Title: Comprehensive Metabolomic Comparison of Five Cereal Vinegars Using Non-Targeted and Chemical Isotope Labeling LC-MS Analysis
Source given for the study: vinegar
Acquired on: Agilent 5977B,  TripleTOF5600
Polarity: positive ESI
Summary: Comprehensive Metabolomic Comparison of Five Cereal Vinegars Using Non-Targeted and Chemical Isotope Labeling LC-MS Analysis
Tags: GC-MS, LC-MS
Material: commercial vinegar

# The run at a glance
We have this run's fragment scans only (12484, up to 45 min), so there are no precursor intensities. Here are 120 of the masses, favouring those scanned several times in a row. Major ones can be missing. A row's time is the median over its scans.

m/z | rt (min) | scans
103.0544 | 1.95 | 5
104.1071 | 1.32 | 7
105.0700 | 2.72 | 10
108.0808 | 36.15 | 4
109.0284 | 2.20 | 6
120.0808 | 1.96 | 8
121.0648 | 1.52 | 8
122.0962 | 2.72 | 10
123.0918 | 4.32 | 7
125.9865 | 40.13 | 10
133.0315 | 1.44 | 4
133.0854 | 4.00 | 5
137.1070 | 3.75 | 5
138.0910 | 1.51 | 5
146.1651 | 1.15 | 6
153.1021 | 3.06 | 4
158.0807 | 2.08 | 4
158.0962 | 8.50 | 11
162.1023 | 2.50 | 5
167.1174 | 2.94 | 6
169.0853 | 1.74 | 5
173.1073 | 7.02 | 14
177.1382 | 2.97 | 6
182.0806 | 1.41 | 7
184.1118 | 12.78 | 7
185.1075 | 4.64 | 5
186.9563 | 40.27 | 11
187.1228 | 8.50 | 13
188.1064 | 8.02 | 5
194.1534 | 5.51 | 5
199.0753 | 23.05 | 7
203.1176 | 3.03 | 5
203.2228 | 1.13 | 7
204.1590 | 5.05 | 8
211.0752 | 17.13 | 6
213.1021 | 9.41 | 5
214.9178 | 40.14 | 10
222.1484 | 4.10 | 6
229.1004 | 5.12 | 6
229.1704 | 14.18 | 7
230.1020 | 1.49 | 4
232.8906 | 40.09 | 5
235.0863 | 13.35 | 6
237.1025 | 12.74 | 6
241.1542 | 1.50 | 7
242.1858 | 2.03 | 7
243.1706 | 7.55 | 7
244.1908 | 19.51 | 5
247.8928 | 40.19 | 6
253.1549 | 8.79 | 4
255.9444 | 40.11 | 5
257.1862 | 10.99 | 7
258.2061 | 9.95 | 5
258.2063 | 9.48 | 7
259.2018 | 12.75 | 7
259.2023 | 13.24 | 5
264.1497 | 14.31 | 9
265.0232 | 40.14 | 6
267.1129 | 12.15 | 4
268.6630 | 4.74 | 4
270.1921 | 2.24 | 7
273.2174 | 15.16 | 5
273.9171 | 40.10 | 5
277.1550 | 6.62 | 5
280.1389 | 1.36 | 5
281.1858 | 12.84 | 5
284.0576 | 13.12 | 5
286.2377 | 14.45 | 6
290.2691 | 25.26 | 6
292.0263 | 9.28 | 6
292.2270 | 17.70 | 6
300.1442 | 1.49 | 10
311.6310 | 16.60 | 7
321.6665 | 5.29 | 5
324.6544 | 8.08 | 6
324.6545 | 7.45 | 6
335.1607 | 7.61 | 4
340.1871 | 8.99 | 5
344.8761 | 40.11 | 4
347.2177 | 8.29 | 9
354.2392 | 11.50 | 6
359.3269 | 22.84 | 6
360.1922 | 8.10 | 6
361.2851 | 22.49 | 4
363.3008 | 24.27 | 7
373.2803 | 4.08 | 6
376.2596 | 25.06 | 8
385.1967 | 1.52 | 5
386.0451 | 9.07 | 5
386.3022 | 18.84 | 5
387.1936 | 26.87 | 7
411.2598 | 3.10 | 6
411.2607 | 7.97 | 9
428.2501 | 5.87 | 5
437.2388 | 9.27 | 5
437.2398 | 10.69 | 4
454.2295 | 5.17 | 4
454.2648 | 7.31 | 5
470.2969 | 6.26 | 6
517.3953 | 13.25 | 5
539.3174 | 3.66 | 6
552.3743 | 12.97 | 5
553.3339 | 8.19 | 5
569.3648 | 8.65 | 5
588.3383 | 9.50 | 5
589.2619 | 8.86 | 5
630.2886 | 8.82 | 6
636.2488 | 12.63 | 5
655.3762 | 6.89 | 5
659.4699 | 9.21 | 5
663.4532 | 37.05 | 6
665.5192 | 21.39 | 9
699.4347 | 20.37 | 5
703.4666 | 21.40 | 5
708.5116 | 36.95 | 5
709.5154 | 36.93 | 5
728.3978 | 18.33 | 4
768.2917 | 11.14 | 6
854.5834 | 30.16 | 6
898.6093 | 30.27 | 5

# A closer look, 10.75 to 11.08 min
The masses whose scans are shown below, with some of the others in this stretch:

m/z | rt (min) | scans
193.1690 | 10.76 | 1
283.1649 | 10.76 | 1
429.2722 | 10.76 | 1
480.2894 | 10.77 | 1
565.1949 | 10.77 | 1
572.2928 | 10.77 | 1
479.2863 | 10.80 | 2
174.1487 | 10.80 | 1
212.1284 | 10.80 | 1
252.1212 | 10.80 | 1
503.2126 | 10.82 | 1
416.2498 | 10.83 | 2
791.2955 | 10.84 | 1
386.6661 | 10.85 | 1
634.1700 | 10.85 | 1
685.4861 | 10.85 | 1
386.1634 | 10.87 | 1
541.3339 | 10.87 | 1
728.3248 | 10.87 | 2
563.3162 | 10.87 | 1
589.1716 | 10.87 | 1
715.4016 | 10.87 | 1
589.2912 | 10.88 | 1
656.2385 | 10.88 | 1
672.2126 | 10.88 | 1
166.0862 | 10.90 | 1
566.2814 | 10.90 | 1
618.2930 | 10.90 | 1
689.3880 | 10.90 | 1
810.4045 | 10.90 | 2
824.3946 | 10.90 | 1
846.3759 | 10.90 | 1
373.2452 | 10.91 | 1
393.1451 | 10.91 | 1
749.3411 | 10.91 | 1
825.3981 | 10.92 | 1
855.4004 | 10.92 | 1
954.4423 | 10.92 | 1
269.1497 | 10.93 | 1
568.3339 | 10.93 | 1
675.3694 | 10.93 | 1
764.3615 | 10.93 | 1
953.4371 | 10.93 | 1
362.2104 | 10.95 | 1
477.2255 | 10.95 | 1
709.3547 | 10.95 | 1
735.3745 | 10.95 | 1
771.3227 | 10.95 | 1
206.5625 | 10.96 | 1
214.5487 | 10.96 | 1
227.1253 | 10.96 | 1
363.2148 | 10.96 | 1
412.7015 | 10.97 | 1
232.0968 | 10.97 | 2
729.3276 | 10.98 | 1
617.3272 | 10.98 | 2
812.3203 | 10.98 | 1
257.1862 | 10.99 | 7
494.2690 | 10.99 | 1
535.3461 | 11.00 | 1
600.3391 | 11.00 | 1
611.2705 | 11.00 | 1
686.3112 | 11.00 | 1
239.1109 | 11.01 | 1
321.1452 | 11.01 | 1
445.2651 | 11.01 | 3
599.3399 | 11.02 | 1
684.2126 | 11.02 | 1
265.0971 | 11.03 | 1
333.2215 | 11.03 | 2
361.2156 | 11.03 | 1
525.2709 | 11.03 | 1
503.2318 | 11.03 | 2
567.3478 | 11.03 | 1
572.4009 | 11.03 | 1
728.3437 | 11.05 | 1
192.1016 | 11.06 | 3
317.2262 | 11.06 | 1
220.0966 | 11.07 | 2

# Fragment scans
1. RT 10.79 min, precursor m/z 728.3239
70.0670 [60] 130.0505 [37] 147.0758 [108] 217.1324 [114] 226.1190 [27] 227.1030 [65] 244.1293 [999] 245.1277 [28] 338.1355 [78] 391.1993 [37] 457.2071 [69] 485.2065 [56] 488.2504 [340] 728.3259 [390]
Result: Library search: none. Candidate ion formulas, none certain: C34H46N7O11+ 0.11. Low-mass fragments fit 147.0758 C5H11N2O3+.

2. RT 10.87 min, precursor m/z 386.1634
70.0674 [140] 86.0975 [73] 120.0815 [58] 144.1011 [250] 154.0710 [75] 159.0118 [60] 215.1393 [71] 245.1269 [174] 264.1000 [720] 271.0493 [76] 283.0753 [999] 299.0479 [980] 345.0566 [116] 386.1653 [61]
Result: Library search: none. No confident formula. Low-mass fragments fit 120.0815 C8H10N+, 86.0975 C5H12N+.

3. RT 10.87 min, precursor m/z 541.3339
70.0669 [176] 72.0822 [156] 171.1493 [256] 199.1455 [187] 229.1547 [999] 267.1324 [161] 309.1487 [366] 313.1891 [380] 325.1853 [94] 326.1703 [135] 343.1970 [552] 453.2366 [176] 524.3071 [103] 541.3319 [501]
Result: Likely formula C25H44N6O7 ([M+H]+, ion C25H45N6O7+).
Annotated peaks: 171.1493 = C9H19N2O+ | 199.1455 = C10H19N2O2+ | 229.1547 = C11H21N2O3+ | 326.1703 = C15H24N3O5+ | 343.1970 = C15H27N4O5+ | 453.2366 = C21H33N4O7+ (loss of C4H12N2) | 524.3071 = C25H42N5O7+ (loss of NH3) | 541.3319 = C25H45N6O7+ precursor

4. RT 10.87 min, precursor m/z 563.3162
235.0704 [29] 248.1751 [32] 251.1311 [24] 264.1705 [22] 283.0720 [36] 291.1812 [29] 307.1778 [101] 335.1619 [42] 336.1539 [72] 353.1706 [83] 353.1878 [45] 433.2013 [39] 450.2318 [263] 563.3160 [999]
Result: Comes out with scan 3, and together they fit one molecule, C25H44N6O7, as [M+H]+ there and [M+Na]+ here. So this ion is probably C25H44N6NaO7+.

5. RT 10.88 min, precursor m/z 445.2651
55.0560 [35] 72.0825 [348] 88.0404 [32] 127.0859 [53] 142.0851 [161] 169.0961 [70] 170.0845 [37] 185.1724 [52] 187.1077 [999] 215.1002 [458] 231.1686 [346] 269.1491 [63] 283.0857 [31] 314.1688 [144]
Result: Likely formula C20H36N4O7 ([M+H]+, ion C20H37N4O7+). Likely class: Polypeptides.
Annotated peaks: 127.0859 = C6H11N2O+ | 169.0961 = C8H13N2O2+ | 187.1077 = C8H15N2O3+ | 215.1002 = C4H15N4O6+ | 231.1686 = C11H23N2O3+ | 269.1491 = C13H21N2O4+ | 314.1688 = C14H24N3O5+

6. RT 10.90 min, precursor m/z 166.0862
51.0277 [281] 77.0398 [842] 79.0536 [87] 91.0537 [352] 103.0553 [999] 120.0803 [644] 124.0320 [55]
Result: Neutral formula C9H11NO2 ([M+H]+); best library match Phenylalanine, SMILES NC(Cc1ccccc1)C(=O)O. No standard was run, so an isomer is possible.
Annotated peaks: 77.0398 = C6H5+ phenyl | 79.0536 = C6H7+ (*c1ccccc1) | 91.0537 = C7H7+ benzyl/tropylium | 103.0553 = C8H7+ (loss of CH5NO2) | 120.0803 = C8H10N+ phenylalanine immonium

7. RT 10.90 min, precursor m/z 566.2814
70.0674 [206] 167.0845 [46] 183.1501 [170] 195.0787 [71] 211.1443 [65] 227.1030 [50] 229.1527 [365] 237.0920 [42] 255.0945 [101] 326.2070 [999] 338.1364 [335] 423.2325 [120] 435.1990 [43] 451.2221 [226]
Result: Likely formula C26H39N5O9 ([M+H]+, ion C26H40N5O9+). Likely class: Polypeptides.
Annotated peaks: 167.0845 = C13H11+ | 183.1501 = C10H19N2O+ | 211.1443 = C11H19N2O2+ | 227.1030 = C10H15N2O4+ | 237.0920 = C16H13O2+ | 255.0945 = C6H15N4O7+ | 326.2070 = C16H28N3O4+ | 423.2325 = C18H35N2O9+ | 435.1990 = C23H31O8+

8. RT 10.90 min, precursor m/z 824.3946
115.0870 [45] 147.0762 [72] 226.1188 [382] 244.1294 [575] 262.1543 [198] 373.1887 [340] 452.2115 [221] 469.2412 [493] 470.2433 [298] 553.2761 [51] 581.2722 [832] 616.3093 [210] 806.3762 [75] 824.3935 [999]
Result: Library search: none. No confident formula. Low-mass fragments fit 147.0762 C5H11N2O3+, 115.0870 C5H11N2O+.

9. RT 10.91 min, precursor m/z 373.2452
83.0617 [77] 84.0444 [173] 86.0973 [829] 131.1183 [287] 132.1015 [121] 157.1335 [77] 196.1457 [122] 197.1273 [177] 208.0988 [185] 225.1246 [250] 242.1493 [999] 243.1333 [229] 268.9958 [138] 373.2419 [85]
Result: [M+H]+ of C17H32N4O5; a weak lead is Gln-Leu-Ile, CCC(C)C(NC(=O)C(CC(C)C)NC(=O)C(N)CCC(N)=O)C(=O)O or something close to it.
Annotated peaks: 84.0444 = C4H6NO+ | 86.0973 = C5H12N+ | 131.1183 = C6H15N2O+ | 132.1015 = C6H14NO2+ | 157.1335 = C8H17N2O+ | 197.1273 = C10H17N2O2+ | 225.1246 = C11H17N2O3+ | 242.1493 = C11H20N3O3+ | 243.1333 = C11H19N2O4+ | 373.2419 = C17H33N4O5+ precursor

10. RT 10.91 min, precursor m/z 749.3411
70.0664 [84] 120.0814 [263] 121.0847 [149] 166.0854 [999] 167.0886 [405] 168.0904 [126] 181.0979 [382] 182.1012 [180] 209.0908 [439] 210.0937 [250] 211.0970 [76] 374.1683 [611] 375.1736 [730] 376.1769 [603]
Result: Tentative composition C38H47N6O10+. The selected precursor is its M+2 isotope peak.

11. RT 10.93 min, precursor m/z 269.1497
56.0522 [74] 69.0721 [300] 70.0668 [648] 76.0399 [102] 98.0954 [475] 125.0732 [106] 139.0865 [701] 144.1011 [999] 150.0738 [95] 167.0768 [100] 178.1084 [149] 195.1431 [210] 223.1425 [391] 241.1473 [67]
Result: Likely formula C13H20N2O4 ([M+H]+, ion C13H21N2O4+). Likely class: Carboxylic acids and derivatives.
Annotated peaks: 76.0399 = C2H6NO2+ | 98.0954 = C6H12N+ | 139.0865 = C7H11N2O+ | 144.1011 = C7H14NO2+ | 178.1084 = C7H16NO4+ (loss of C6H5N) | 223.1425 = C12H19N2O2+ (loss of CH2O2)

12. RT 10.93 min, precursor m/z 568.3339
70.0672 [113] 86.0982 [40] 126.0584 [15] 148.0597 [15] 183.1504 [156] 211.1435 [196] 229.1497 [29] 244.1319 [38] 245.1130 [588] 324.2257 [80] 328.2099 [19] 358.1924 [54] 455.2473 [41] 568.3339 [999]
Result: Likely formula C27H45N5O8 ([M+H]+, ion C27H46N5O8+).
Annotated peaks: 183.1504 = C10H19N2O+ | 211.1435 = C11H19N2O2+ | 245.1130 = C10H17N2O5+ | 358.1924 = C11H28N5O8+ | 455.2473 = C21H35N4O7+ | 568.3339 = C27H46N5O8+ precursor

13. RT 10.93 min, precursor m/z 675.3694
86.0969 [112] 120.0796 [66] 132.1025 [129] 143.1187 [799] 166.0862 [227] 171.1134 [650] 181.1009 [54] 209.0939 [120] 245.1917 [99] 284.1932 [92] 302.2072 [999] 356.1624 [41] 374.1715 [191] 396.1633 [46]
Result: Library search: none. No confident formula. Low-mass fragments fit 143.1187 C7H15N2O+, 132.1025 C6H14NO2+, 86.0969 C5H12N+.

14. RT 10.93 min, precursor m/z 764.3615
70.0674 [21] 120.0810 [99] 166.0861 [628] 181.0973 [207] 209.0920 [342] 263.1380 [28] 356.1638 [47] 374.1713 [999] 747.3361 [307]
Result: Tentative composition C38H50N7O10+. This ion alone may not settle the call.
Annotated peaks: 120.0810 = C8H10N+ | 166.0861 = C9H12NO2+ | 181.0973 = C9H13N2O2+ | 209.0920 = C10H13N2O3+ | 747.3361 = C38H47N6O10+ (loss of NH3)

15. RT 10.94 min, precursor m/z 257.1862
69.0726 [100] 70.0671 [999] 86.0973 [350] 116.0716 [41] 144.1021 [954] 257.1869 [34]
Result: Likely formula C13H24N2O3 ([M+H]+, ion C13H25N2O3+).
Candidates for C13H24N2O3 [M+H]+, with the chance of each: CCOC(=O)C1CCCN1C(=O)C(N)C(C)CC: 0.45 | other: 0.55
Annotated peaks: 86.0973 = C5H12N+ | 116.0716 = C5H10NO2+ | 144.1021 = C7H14NO2+ | 257.1869 = C13H25N2O3+ precursor

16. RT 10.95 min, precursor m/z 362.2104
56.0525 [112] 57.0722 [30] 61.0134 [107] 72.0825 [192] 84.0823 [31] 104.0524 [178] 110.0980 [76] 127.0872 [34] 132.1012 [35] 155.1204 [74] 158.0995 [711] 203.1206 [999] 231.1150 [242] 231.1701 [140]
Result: Likely formula C16H31N3O4S ([M+H]+, ion C16H32N3O4S+).
Annotated peaks: 104.0524 = C4H10NS+ | 158.0995 = C8H16NS+ | 203.1206 = C9H19N2OS+ | 231.1150 = C10H19N2O2S+ | 231.1701 = C11H23N2O3+

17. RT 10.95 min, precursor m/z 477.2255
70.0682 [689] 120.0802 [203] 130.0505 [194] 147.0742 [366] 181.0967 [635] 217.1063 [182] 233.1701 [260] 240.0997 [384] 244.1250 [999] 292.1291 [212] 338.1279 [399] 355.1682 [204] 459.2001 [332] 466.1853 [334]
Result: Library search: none. No confident formula. Low-mass fragments fit 130.0505 C5H8NO3+.

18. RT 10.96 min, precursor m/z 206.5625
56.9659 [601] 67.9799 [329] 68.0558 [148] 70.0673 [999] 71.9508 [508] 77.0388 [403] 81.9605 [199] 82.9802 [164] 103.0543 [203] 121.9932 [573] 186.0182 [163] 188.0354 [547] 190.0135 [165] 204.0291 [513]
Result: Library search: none. No confident formula.

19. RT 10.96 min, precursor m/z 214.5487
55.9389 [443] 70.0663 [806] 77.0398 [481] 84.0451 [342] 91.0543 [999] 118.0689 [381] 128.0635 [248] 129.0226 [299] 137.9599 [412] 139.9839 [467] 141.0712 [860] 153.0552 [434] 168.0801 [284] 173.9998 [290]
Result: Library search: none. No confident formula.

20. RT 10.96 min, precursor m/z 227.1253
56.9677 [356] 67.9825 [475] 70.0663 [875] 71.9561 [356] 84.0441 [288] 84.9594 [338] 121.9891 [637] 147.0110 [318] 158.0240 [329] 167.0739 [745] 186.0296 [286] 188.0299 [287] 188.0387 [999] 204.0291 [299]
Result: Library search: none. No confident formula.

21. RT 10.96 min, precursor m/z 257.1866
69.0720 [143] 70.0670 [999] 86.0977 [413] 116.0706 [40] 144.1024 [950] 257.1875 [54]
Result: Tentative composition C13H25N2O3+. A better scan would help confirm this.

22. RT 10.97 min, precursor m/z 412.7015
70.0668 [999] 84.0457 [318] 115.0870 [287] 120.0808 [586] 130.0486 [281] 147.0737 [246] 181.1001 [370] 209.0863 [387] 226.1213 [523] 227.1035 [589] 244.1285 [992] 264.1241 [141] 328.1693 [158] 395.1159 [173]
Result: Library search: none. No confident formula. Low-mass fragments fit 120.0808 C8H10N+, 115.0870 C5H11N2O+. Commonly read as 120.0808 (phenylalanine immonium), though other structures fit.

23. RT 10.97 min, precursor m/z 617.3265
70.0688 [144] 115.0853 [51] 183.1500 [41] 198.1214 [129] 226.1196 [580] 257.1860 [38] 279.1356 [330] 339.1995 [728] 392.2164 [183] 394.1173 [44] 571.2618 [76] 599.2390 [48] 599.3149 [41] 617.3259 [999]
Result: Likely formula C30H44N6O8 ([M+H]+, ion C30H45N6O8+). Likely class: Polypeptides.
Annotated peaks: 183.1500 = C10H19N2O+ | 198.1214 = C7H14N6O+• | 226.1196 = C10H16N3O3+ | 257.1860 = C13H25N2O3+ | 571.2618 = C28H37N5O8+• | 599.3149 = C30H43N6O7+ (loss of H2O) | 617.3259 = C30H45N6O8+ precursor

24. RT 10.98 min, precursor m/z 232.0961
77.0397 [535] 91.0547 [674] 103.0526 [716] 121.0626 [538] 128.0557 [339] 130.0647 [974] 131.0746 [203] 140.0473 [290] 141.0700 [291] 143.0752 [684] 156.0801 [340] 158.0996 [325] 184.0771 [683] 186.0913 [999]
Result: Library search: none. No confident formula. Precursor loses CH2O2 to 186.0913, C5H7NO3 to 103.0526. Low-mass fragments fit 141.0700 C11H9+, 130.0647 C9H8N+, 91.0547 C7H7+, 77.0397 C6H5+. Commonly read as 130.0647 (indole methylene), 91.0547 (benzyl or tropylium), though other structures fit.

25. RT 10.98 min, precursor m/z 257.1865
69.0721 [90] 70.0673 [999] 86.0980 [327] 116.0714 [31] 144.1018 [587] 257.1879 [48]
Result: Tentative composition C13H25N2O3+. A better scan would help confirm this. Much of the strong signal is not assigned to this ion.

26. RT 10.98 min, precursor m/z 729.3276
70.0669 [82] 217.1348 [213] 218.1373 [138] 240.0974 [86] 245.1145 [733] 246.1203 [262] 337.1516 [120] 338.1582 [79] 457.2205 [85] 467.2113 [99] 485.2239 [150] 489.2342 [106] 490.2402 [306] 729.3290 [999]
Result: Tentative composition C38H45N6O9+. This ion alone may not settle the call.
Annotated peaks: 217.1348 = C13H17N2O+ | 240.0974 = C10H14N3O4+ | 729.3290 = C38H45N6O9+ precursor

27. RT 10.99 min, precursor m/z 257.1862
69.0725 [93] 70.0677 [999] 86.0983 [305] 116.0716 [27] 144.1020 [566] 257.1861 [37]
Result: Tentative composition C13H25N2O3+. A better scan would help confirm this. Much of the strong signal is not assigned to this ion.

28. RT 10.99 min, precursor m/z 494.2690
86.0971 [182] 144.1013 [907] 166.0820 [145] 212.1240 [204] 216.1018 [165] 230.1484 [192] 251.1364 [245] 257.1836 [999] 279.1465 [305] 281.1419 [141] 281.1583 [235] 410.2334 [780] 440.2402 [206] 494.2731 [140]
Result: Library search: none. No confident formula. Precursor loses 3 H2O to 440.2402. Low-mass fragments fit 86.0971 C5H12N+. Commonly read as 86.0971 (leucine or isoleucine immonium), though other structures fit.

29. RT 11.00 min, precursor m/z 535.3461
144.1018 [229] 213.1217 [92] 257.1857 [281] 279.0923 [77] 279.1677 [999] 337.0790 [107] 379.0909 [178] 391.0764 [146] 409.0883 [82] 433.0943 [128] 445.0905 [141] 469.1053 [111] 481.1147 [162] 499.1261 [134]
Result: Appears at about the same time as scan 15, and the two masses fit one molecule, C13H24N2O3, as [M+H]+ there and [2M+Na]+ here. So this ion is probably C26H48N4NaO6+.
Annotated peaks: 144.1018 = C7H14NO2+ | 213.1217 = C8H18N2NaO3+

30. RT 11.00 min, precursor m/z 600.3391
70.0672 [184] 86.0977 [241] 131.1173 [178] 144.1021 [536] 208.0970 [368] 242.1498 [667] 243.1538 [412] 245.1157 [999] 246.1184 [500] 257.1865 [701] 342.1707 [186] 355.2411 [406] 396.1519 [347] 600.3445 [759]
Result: Tentative composition C27H47N6O9+. The selected precursor is its M+1 isotope peak.

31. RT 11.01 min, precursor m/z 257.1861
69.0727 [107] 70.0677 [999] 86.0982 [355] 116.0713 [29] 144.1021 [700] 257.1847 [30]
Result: Tentative composition C13H25N2O3+. A better scan would help confirm this. Much of the strong signal is not assigned to this ion.

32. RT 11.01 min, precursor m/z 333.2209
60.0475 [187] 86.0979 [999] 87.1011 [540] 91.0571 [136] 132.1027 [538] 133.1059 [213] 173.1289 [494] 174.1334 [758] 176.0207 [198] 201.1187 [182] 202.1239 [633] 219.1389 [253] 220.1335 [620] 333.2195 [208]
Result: Composition C15H30N3O5+; not identified further. The selected precursor is its M+1 isotope peak.

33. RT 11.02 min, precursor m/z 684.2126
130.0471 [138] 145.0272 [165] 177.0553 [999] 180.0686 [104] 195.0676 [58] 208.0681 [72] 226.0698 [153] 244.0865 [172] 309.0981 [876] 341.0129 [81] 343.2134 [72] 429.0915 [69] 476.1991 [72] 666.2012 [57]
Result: Tentative composition C30H38NO17+.
Annotated peaks: 177.0553 = C10H9O3+ | 226.0698 = C10H12NO5+ | 244.0865 = C18H12O+• | 309.0981 = C15H17O7+ | 341.0129 = C13H9O11+ | 343.2134 = C18H31O6+ | 666.2012 = C30H36NO16+ (loss of H2O)

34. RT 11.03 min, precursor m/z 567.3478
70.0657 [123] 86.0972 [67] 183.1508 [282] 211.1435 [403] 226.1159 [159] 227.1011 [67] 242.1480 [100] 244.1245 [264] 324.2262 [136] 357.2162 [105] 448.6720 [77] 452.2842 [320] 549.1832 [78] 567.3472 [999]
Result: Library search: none. No confident formula. Low-mass fragments fit 86.0972 C5H12N+, 70.0657 C4H8N+. Commonly read as 86.0972 (leucine or isoleucine immonium), 70.0657 (proline immonium), though other structures fit.

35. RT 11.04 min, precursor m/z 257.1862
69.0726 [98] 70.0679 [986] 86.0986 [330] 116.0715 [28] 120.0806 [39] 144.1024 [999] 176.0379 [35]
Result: Likely formula C13H24N2O3 ([M+H]+, ion C13H25N2O3+). Much of the strong signal is not assigned to this ion.

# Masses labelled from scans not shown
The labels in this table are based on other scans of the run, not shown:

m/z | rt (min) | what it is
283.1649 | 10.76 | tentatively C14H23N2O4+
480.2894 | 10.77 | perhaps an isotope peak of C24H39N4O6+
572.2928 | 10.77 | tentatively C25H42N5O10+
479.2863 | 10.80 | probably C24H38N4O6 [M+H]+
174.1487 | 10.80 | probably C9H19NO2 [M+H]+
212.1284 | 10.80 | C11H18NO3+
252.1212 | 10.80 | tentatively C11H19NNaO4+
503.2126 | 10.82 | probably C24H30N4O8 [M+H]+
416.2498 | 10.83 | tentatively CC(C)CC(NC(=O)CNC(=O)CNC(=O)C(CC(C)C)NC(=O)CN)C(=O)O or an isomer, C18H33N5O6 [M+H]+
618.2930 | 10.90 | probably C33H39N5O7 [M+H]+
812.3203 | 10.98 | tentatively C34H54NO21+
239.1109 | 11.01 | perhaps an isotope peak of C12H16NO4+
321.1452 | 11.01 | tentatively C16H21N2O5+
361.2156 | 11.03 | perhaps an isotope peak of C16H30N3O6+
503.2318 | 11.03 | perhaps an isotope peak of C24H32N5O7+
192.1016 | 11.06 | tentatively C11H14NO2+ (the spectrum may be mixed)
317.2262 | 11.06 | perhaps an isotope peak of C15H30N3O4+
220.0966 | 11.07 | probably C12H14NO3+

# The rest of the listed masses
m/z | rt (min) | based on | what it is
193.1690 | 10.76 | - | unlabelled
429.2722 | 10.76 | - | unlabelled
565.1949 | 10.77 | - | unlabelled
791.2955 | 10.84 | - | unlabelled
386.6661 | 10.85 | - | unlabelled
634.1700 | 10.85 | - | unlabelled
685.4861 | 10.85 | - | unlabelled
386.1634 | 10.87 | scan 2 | unlabelled
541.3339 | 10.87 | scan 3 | probably C25H44N6O7 [M+H]+
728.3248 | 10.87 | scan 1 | unlabelled
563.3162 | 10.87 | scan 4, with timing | probably [M+Na]+ of the molecule that gives 541.3339 (C25H44N6O7)
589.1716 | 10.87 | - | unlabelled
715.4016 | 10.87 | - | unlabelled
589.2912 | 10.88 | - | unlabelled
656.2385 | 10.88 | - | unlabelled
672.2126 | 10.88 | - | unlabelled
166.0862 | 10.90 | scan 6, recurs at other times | putatively Phenylalanine, C9H11NO2 [M+H]+ (perhaps background, or a peak's tail)
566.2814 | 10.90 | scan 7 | probably C26H39N5O9 [M+H]+
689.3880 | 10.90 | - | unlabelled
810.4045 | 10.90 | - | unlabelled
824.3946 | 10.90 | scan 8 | unlabelled
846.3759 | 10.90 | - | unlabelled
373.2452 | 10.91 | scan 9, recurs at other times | tentatively Gln-Leu-Ile or an isomer, C17H32N4O5 [M+H]+ (perhaps background, or a peak's tail)
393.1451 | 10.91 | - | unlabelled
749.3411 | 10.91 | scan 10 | perhaps an isotope peak of C38H47N6O10+
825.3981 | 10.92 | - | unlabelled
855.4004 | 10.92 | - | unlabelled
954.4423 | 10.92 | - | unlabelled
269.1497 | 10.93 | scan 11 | probably C13H20N2O4 [M+H]+
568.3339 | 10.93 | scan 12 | probably C27H45N5O8 [M+H]+
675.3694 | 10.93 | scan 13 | unlabelled
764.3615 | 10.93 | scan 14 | tentatively C38H50N7O10+
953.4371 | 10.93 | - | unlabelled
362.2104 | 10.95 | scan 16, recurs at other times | probably C16H31N3O4S [M+H]+ (perhaps background, or a peak's tail)
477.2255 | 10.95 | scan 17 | unlabelled
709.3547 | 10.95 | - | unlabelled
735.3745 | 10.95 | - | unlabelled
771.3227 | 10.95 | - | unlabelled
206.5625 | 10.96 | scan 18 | unlabelled
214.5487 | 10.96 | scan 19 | unlabelled
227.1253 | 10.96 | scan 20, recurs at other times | unlabelled (perhaps background, or a peak's tail)
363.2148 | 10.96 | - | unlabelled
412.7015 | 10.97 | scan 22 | unlabelled
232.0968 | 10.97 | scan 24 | unlabelled
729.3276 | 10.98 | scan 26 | tentatively C38H45N6O9+
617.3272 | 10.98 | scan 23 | probably C30H44N6O8 [M+H]+
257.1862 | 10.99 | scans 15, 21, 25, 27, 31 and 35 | probably C13H24N2O3 [M+H]+
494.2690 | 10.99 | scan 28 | unlabelled
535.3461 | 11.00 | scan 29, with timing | probably [2M+Na]+ of the molecule that gives 257.1862 (C13H24N2O3)
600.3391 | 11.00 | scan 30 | perhaps an isotope peak of C27H47N6O9+
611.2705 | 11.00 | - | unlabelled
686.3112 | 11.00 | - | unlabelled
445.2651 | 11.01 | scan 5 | probably C20H36N4O7 [M+H]+
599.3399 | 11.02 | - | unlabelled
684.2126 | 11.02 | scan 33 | tentatively C30H38NO17+
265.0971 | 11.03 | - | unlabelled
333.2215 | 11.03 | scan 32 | perhaps an isotope peak of C15H30N3O5+
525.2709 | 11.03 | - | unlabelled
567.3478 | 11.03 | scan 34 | unlabelled
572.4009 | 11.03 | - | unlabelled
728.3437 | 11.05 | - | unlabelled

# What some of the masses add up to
- At 10.87 min, 2 masses probably come from one molecule, C25H44N6O7: 541.3339 [M+H]+ and 563.3162 [M+Na]+.
- At 10.99 min, 2 masses probably come from one molecule, C13H24N2O3: 257.1862 [M+H]+ and 535.3461 [2M+Na]+.